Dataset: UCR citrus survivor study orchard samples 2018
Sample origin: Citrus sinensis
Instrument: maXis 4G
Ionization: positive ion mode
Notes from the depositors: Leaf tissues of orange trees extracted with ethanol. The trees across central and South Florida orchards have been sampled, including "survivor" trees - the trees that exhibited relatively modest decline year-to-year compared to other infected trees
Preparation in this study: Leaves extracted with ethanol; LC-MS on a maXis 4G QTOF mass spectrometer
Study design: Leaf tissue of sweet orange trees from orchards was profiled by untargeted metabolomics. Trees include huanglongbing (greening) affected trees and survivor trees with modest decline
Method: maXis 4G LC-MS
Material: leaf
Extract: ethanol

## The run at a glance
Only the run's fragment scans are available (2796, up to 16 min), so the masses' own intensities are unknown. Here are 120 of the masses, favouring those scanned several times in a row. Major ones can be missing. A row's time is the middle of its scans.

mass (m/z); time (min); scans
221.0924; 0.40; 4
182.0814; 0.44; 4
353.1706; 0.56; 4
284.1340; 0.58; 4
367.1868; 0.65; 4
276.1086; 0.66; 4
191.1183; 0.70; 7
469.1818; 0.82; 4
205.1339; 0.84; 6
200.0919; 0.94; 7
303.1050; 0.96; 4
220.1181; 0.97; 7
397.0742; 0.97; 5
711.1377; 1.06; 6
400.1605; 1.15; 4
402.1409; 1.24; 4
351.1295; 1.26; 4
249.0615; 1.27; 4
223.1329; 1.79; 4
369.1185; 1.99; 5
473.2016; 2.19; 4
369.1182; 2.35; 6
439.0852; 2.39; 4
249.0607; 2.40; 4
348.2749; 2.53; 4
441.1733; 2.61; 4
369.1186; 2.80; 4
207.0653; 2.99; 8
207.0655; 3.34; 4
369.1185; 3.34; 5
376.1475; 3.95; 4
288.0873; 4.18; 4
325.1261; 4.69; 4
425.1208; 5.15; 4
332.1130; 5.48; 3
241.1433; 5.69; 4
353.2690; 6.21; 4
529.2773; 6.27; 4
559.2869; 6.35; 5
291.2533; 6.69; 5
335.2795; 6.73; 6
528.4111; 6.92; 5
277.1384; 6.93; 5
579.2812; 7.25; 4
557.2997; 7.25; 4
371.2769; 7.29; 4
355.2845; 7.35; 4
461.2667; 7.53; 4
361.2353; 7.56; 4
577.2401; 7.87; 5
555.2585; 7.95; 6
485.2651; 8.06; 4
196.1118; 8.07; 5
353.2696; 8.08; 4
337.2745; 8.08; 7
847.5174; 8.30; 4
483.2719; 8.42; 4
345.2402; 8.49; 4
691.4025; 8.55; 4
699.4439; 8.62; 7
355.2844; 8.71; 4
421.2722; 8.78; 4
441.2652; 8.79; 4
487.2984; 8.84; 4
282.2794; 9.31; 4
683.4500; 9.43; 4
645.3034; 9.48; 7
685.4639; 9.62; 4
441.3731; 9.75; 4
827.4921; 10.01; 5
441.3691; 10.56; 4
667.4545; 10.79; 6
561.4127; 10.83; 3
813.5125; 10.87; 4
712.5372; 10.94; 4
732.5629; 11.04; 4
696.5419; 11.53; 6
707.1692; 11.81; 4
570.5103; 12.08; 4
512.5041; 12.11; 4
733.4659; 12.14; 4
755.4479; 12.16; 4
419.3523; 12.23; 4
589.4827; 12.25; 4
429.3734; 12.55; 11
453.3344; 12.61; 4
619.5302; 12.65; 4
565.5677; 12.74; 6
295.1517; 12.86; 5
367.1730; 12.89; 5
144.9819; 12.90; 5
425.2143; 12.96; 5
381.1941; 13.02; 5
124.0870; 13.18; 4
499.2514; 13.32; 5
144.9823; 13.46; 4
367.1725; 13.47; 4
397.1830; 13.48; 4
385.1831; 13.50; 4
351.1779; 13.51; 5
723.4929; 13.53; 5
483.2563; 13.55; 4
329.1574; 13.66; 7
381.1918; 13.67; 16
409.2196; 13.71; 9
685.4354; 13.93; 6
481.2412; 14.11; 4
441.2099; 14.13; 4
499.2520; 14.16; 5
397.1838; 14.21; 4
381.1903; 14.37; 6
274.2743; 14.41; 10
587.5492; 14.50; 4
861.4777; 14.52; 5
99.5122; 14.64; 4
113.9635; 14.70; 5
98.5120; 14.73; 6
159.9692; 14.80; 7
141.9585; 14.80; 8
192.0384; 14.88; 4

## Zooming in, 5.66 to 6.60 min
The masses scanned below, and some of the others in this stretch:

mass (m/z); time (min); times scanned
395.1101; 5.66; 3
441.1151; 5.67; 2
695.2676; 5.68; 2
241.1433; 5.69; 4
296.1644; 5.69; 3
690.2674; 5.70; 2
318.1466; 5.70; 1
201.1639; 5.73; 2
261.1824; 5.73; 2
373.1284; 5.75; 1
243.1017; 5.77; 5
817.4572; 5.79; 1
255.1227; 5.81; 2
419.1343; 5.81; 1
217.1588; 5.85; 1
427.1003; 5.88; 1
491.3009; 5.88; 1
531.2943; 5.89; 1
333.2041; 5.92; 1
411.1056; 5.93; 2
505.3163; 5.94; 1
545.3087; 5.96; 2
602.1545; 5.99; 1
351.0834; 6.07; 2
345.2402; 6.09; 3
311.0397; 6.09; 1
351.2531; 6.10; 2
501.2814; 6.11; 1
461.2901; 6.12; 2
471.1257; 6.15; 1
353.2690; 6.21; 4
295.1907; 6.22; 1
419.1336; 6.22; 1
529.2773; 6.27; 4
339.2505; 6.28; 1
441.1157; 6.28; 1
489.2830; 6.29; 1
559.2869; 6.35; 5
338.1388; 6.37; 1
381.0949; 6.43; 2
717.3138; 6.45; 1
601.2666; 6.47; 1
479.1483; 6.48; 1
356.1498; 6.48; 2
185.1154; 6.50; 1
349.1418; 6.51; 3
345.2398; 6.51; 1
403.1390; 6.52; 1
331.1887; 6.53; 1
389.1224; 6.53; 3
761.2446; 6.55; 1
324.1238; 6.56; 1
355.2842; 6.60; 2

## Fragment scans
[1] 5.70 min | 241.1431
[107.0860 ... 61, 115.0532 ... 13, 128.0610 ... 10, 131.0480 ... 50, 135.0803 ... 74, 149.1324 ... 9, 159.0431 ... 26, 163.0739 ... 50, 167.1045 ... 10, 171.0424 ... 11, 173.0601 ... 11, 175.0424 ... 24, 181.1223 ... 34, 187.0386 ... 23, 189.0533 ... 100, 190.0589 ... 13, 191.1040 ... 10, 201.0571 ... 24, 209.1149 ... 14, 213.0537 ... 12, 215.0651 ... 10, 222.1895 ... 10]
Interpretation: Ion formula probably C13H21O4+. This scan alone may not settle the call.

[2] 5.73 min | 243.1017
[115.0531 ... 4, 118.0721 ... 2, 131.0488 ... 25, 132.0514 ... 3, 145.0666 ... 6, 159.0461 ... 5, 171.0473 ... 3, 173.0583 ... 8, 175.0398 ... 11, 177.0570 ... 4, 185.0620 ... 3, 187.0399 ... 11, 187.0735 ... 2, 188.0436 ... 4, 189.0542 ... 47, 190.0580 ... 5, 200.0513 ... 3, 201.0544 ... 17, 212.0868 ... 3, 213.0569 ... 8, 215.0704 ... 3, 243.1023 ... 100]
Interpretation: Likely formula C15H14O3 ([M+H]+, ion C15H15O3+). This scan alone may not settle the call.
Assigned peaks: 243.1023 C15H15O3+ (precursor) | 215.0704 C13H11O3+ (loss of C2H4) | 201.0544 C12H9O3+ (loss of C3H6) | 189.0542 C11H9O3+ (loss of C4H6) | 175.0398 C10H7O3+ (loss of C5H8) | 131.0488 C9H7O+ (loss of C6H8O2)

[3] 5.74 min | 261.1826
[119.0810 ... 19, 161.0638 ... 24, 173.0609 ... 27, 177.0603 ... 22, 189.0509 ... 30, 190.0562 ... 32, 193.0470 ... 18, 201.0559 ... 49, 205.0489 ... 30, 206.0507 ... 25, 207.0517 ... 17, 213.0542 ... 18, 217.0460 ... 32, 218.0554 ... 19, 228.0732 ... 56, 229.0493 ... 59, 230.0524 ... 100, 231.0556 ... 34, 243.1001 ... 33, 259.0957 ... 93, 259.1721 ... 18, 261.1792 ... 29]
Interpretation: Formula: undetermined. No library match.

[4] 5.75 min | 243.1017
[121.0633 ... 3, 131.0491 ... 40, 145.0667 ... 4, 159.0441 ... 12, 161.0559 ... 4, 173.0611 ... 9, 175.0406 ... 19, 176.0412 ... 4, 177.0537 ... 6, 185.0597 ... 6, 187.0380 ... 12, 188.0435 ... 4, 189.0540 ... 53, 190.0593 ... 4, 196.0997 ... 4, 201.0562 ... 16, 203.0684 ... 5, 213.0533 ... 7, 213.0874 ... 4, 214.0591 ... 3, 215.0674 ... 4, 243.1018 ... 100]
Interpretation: Ion formula C15H15O3+; adduct and structure open. This scan alone may not settle the call.
Assigned peaks: 243.1018 C15H15O3+ (precursor) | 189.0540 C11H9O3+ (loss of C4H6) | 187.0380 C11H7O3+ (loss of C4H8) | 185.0597 C12H9O2+ (loss of C3H6O) | 177.0537 C10H9O3+ (loss of C5H6) | 159.0441 C10H7O2+ (loss of C5H8O) | 131.0491 C9H7O+ (loss of C6H8O2)

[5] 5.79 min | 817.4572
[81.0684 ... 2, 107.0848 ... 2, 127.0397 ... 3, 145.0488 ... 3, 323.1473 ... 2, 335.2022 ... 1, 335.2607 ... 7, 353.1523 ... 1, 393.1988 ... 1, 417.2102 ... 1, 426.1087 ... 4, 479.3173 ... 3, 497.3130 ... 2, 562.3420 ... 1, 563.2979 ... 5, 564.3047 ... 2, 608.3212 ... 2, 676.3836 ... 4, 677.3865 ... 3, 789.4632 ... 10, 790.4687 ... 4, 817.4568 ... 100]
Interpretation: Likely CC(C)CC1N=C(O)C(CC(C)C)N=C(O)C(CC(C)C)N=C(O)CN=C(O)CN=C(O)C(Cc2ccccc2)N=C(O)C2CCCN2C(=O)C2CCCN2C1=O or a close isomer (C41H62N8O8, [M+Na]+). Likely class: Carboxylic acids and derivatives. This ion alone may not settle the call.
Assigned peaks: 817.4568 C41H62N8NaO8+ (precursor) | 789.4632 C40H62N8NaO7+ (loss of CO) | 677.3865 C36H54N4NaO7+ (loss of C5H8N4O) | 335.2607 C24H33N+• | 127.0397 C6H7O3+ | 107.0848 C8H11+

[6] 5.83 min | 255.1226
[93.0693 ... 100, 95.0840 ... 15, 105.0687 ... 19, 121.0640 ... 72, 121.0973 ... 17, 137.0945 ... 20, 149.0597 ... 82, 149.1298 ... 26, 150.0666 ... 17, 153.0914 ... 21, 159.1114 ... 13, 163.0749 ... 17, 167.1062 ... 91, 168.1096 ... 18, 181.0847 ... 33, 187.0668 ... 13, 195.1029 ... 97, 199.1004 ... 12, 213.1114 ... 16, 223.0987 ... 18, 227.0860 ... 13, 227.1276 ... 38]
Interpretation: Ion formula C13H19O5+; adduct and structure open.
Assigned peaks: 227.1276 C12H19O4+ (loss of CO) | 213.1114 C11H17O4+ (loss of C2H2O) | 167.1062 C10H15O2+ (loss of C3H4O3) | 163.0749 C10H11O2+ (loss of C3H8O3) | 153.0914 C9H13O2+ (loss of C4H6O3) | 150.0666 C9H10O2+• | 149.0597 C9H9O2+ (loss of C4H10O3) | 121.0640 C8H9O+ (loss of C5H10O4) | 93.0693 C7H9+ (loss of C6H10O5)

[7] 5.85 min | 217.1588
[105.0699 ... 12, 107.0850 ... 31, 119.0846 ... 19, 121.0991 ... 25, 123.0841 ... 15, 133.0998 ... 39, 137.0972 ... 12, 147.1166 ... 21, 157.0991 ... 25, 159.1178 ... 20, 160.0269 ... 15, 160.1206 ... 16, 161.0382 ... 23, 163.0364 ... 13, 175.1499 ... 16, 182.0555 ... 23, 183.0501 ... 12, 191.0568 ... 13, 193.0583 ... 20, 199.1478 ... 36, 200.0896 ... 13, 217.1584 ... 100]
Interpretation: Ion formula C15H21O+; adduct and structure open.

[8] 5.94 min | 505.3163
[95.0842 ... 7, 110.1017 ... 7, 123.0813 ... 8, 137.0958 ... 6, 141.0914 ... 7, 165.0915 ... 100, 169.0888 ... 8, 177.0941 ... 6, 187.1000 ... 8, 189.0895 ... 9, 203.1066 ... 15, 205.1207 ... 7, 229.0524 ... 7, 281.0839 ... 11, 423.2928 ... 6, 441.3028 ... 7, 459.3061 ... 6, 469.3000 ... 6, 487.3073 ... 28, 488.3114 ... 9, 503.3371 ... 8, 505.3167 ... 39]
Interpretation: Ion formula probably C29H45O7+.
Assigned peaks: 505.3167 C29H45O7+ (precursor) | 487.3073 C29H43O6+ (loss of H2O) | 203.1066 C13H15O2+ | 165.0915 C10H13O2+ | 141.0914 C8H13O2+ | 137.0958 C9H13O+ | 123.0813 C8H11O+

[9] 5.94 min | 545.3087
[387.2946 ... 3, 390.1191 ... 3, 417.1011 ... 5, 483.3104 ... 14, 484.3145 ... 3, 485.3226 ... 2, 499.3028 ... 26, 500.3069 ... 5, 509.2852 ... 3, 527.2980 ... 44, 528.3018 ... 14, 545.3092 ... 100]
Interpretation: Ion formula C29H46NaO8+; adduct and structure open.
Assigned peaks: 545.3092 C29H46NaO8+ (precursor) | 527.2980 C29H44NaO7+ (loss of H2O) | 499.3028 C28H44NaO6+ (loss of CH2O2) | 483.3104 C28H44NaO5+ (loss of CH2O3)

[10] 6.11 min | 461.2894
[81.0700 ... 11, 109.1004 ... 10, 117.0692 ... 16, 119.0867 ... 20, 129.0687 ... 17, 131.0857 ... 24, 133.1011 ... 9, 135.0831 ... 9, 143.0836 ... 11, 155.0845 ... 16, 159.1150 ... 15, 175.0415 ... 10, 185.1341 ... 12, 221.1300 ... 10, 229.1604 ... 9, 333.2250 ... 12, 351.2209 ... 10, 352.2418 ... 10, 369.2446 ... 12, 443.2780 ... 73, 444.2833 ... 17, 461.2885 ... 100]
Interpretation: Ion formula probably C27H41O6+.

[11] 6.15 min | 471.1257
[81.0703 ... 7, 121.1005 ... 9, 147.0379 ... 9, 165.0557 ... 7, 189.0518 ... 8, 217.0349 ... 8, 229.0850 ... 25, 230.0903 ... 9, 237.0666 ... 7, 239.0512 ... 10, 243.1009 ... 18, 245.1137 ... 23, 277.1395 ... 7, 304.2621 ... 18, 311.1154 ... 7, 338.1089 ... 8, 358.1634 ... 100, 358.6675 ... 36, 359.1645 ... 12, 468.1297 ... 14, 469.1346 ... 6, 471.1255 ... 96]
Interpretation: Fragments with one fitting formula: 121.1005 C9H13+, 81.0703 C6H9+. Formula: undetermined. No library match.

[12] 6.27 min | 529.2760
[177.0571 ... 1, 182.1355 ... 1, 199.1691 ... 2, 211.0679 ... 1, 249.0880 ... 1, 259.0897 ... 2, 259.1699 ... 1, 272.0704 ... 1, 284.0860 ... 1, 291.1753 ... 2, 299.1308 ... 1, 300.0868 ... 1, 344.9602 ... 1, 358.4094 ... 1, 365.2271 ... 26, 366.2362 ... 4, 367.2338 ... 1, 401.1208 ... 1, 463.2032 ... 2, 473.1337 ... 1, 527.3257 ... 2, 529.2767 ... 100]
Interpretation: Ion formula probably C28H42NaO8+. This scan alone may not settle the call.

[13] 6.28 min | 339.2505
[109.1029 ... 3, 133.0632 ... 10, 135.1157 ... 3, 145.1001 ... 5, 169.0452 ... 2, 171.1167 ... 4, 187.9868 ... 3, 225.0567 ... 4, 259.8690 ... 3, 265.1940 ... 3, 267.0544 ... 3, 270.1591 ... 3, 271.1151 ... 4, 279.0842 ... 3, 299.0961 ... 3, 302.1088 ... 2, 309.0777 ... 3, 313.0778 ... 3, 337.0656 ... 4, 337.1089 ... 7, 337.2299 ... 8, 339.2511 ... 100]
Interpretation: Ion formula probably C18H36NaO4+.

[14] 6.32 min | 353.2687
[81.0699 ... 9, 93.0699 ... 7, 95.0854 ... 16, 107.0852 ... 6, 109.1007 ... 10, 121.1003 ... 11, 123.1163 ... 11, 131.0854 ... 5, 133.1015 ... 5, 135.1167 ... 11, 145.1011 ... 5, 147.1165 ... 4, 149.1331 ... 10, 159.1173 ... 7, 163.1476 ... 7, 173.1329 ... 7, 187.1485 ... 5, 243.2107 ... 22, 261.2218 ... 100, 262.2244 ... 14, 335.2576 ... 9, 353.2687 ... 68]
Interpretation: Ion formula C21H37O4+; adduct and structure open. Likely class: Fatty Acyls.
Assigned peaks: 353.2687 C21H37O4+ (precursor) | 335.2576 C21H35O3+ (loss of H2O) | 261.2218 C18H29O+ (loss of C3H8O3) | 243.2107 C18H27+ | 187.1485 C14H19+ | 173.1329 C13H17+ | 163.1476 C12H19+ (loss of C9H18O4) | 159.1173 C12H15+ | 149.1331 C11H17+ | 147.1165 C11H15+ | 145.1011 C11H13+ | 135.1167 C10H15+ | 133.1015 C10H13+ | 131.0854 C10H11+ | 123.1163 C9H15+ | 121.1003 C9H13+ | 109.1007 C8H13+ | 107.0852 C8H11+ | 95.0854 C7H11+ | 93.0699 C7H9+ | 81.0699 C6H9+

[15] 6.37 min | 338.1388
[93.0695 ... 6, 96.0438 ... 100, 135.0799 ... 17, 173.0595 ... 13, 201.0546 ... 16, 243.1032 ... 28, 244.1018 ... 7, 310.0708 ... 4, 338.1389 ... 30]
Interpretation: Ion formula C20H20NO4+; adduct and structure open.
Assigned peaks: 338.1389 C20H20NO4+ (precursor) | 243.1032 C18H13N+• | 201.0546 C12H9O3+ (loss of C8H11NO) | 173.0595 C11H9O2+ (loss of C9H11NO2) | 135.0799 C9H11O+ | 96.0438 C5H6NO+ | 93.0695 C7H9+

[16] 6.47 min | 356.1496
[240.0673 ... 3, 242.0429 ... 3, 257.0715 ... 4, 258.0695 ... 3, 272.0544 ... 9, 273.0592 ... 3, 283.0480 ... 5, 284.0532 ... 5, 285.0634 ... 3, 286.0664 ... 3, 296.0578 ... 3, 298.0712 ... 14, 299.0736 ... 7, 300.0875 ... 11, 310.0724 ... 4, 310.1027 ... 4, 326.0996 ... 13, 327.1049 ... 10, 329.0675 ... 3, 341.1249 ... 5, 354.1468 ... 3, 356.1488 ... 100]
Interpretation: Ion formula probably C20H22NO5+. This scan alone may not settle the call.

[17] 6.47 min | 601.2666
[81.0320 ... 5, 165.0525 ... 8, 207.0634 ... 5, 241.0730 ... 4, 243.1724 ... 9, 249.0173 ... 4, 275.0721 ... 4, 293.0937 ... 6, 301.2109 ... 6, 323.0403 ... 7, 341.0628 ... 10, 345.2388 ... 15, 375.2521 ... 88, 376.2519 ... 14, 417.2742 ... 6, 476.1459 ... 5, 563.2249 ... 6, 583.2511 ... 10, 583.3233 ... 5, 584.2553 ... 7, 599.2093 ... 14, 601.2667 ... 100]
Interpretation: Ion formula probably C27H46NaO11S+. This scan alone may not settle the call.
Assigned peaks: 601.2667 C27H46NaO11S+ (precursor) | 345.2388 C20H34NaO3+ | 243.1724 C15H24NaO+ | 241.0730 C8H17O6S+ | 207.0634 C9H12NaO4+ | 165.0525 C7H10NaO3+ | 81.0320 C3H6NaO+

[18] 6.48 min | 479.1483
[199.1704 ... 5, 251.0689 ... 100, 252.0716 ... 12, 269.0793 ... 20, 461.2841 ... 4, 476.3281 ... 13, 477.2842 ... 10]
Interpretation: Ion formula C28H24NaO6+; adduct and structure open. This scan alone may not settle the call.

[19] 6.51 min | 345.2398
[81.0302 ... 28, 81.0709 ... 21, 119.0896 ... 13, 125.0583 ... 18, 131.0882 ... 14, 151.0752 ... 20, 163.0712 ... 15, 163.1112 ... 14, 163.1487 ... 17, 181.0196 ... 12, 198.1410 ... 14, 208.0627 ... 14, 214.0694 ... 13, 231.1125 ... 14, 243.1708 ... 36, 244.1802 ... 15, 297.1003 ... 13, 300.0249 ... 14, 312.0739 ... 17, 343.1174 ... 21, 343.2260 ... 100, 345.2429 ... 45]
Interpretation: Ion formula probably C20H34NaO3+.

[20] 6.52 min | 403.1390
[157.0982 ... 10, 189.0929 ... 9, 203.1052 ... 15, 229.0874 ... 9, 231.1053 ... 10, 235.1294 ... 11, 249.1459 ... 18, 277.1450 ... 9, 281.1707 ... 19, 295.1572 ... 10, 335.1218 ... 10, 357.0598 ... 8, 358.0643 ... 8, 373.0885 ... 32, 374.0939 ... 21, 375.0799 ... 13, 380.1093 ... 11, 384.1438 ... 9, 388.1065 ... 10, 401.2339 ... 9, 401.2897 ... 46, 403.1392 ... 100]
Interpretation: Formula: undetermined. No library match.

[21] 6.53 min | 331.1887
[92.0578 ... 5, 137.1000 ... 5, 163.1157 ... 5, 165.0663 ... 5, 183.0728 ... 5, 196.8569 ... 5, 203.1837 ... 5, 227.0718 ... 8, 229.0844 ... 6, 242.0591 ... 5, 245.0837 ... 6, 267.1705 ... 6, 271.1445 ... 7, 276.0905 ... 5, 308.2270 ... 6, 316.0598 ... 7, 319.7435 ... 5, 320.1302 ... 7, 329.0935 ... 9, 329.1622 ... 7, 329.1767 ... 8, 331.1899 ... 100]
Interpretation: Ion formula probably C18H28NaO4+. This scan alone may not settle the call.

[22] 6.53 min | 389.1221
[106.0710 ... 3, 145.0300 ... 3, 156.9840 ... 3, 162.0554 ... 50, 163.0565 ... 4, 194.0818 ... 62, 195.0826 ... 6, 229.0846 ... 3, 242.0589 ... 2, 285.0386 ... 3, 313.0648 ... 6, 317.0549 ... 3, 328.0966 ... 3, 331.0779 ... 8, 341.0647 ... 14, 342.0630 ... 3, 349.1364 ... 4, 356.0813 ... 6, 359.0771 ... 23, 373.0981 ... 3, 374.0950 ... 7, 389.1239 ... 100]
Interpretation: Ion formula C20H21O8+; adduct and structure open. This scan alone may not settle the call.

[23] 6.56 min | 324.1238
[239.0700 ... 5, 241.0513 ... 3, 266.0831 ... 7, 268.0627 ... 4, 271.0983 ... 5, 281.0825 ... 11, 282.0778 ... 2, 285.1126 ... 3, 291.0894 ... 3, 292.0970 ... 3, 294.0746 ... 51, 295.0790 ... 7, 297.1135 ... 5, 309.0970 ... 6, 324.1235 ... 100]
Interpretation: Ion formula C19H18NO4+; adduct and structure open.
Assigned peaks: 324.1235 C19H18NO4+ (precursor) | 297.1135 C18H17O4+ (loss of HCN) | 294.0746 C17H12NO4+ (loss of C2H6) | 292.0970 C18H14NO3+ (loss of CH4O) | 285.1126 C17H17O4+ (loss of C2HN) | 239.0700 C15H11O3+ (loss of C4H7NO)

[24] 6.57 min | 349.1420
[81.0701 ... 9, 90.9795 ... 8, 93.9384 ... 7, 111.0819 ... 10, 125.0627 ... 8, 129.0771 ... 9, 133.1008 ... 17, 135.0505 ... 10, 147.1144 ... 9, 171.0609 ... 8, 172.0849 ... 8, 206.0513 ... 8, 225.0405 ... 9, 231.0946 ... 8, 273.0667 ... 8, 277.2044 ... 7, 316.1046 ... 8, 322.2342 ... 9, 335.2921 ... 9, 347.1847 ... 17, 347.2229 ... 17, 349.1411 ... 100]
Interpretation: Fragments with one fitting formula: 133.1008 C10H13+, 81.0701 C6H9+. Formula: undetermined. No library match.

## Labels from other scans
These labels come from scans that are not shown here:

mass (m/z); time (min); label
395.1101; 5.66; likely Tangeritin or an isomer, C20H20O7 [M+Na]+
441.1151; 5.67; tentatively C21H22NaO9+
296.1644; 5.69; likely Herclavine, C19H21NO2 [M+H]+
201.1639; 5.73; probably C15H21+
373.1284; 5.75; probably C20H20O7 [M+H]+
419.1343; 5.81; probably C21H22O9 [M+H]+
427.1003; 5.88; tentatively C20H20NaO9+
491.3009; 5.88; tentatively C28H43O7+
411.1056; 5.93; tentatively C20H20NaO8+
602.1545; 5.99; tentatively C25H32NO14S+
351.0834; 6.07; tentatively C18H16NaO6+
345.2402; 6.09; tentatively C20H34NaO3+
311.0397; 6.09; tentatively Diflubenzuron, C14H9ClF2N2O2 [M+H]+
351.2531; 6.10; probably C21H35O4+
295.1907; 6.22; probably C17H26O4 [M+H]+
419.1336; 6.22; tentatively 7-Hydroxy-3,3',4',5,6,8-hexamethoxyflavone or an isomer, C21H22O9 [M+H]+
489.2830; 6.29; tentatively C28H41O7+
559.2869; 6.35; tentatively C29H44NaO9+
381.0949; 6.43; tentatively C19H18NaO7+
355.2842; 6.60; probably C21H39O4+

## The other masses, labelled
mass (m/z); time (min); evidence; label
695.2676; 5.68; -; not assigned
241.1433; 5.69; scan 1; tentatively C13H21O4+
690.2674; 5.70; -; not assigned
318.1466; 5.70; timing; probably [M+Na]+ of the molecule that gives 296.1644 (likely Herclavine)
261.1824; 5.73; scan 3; not assigned
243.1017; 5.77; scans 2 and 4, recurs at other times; probably C15H14O3 [M+H]+ (perhaps background, or a peak's tail)
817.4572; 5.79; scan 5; likely CC(C)CC1N=C(O)C(CC(C)C)N=C(O)C(CC(C)C)N=C(O)CN=C(O)CN=C(O)C(Cc2ccccc2)N=C(O)C2CCCN2C(=O)C2CCCN2C1=O or an isomer, C41H62N8O8 [M+Na]+
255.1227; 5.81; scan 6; C13H19O5+
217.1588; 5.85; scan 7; probably C15H21O+
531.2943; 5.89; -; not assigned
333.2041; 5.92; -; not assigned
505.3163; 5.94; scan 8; tentatively C29H45O7+
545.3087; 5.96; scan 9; C29H46NaO8+
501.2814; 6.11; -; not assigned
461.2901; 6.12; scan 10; tentatively C27H41O6+
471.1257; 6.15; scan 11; not assigned
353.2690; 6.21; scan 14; C21H37O4+
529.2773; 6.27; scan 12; tentatively C28H42NaO8+
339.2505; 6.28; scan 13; tentatively C18H36NaO4+
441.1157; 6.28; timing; probably [M+Na]+ of the molecule that gives 419.1336 (tentatively 7-Hydroxy-3,3',4',5,6,8-hexamethoxyflavone or an isomer)
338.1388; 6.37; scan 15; C20H20NO4+
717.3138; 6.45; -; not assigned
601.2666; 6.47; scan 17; tentatively C27H46NaO11S+
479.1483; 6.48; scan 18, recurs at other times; probably C28H24NaO6+ (perhaps background, or a peak's tail)
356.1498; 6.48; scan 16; tentatively C20H22NO5+
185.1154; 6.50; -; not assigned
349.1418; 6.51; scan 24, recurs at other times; not assigned (perhaps background, or a peak's tail)
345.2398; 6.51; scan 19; tentatively C20H34NaO3+
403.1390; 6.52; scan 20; not assigned
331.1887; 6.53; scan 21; tentatively C18H28NaO4+
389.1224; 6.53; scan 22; probably C20H21O8+
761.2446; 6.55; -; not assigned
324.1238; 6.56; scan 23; C19H18NO4+

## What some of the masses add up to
- At 5.69 min, 2 masses probably come from one molecule, likely Herclavine (C19H21NO2): 296.1644 [M+H]+ and 318.1466 [M+Na]+.
- At 6.22 min, 2 masses probably come from one molecule, tentatively 7-Hydroxy-3,3',4',5,6,8-hexamethoxyflavone or an isomer (C21H22O9): 419.1336 [M+H]+ and 441.1157 [M+Na]+.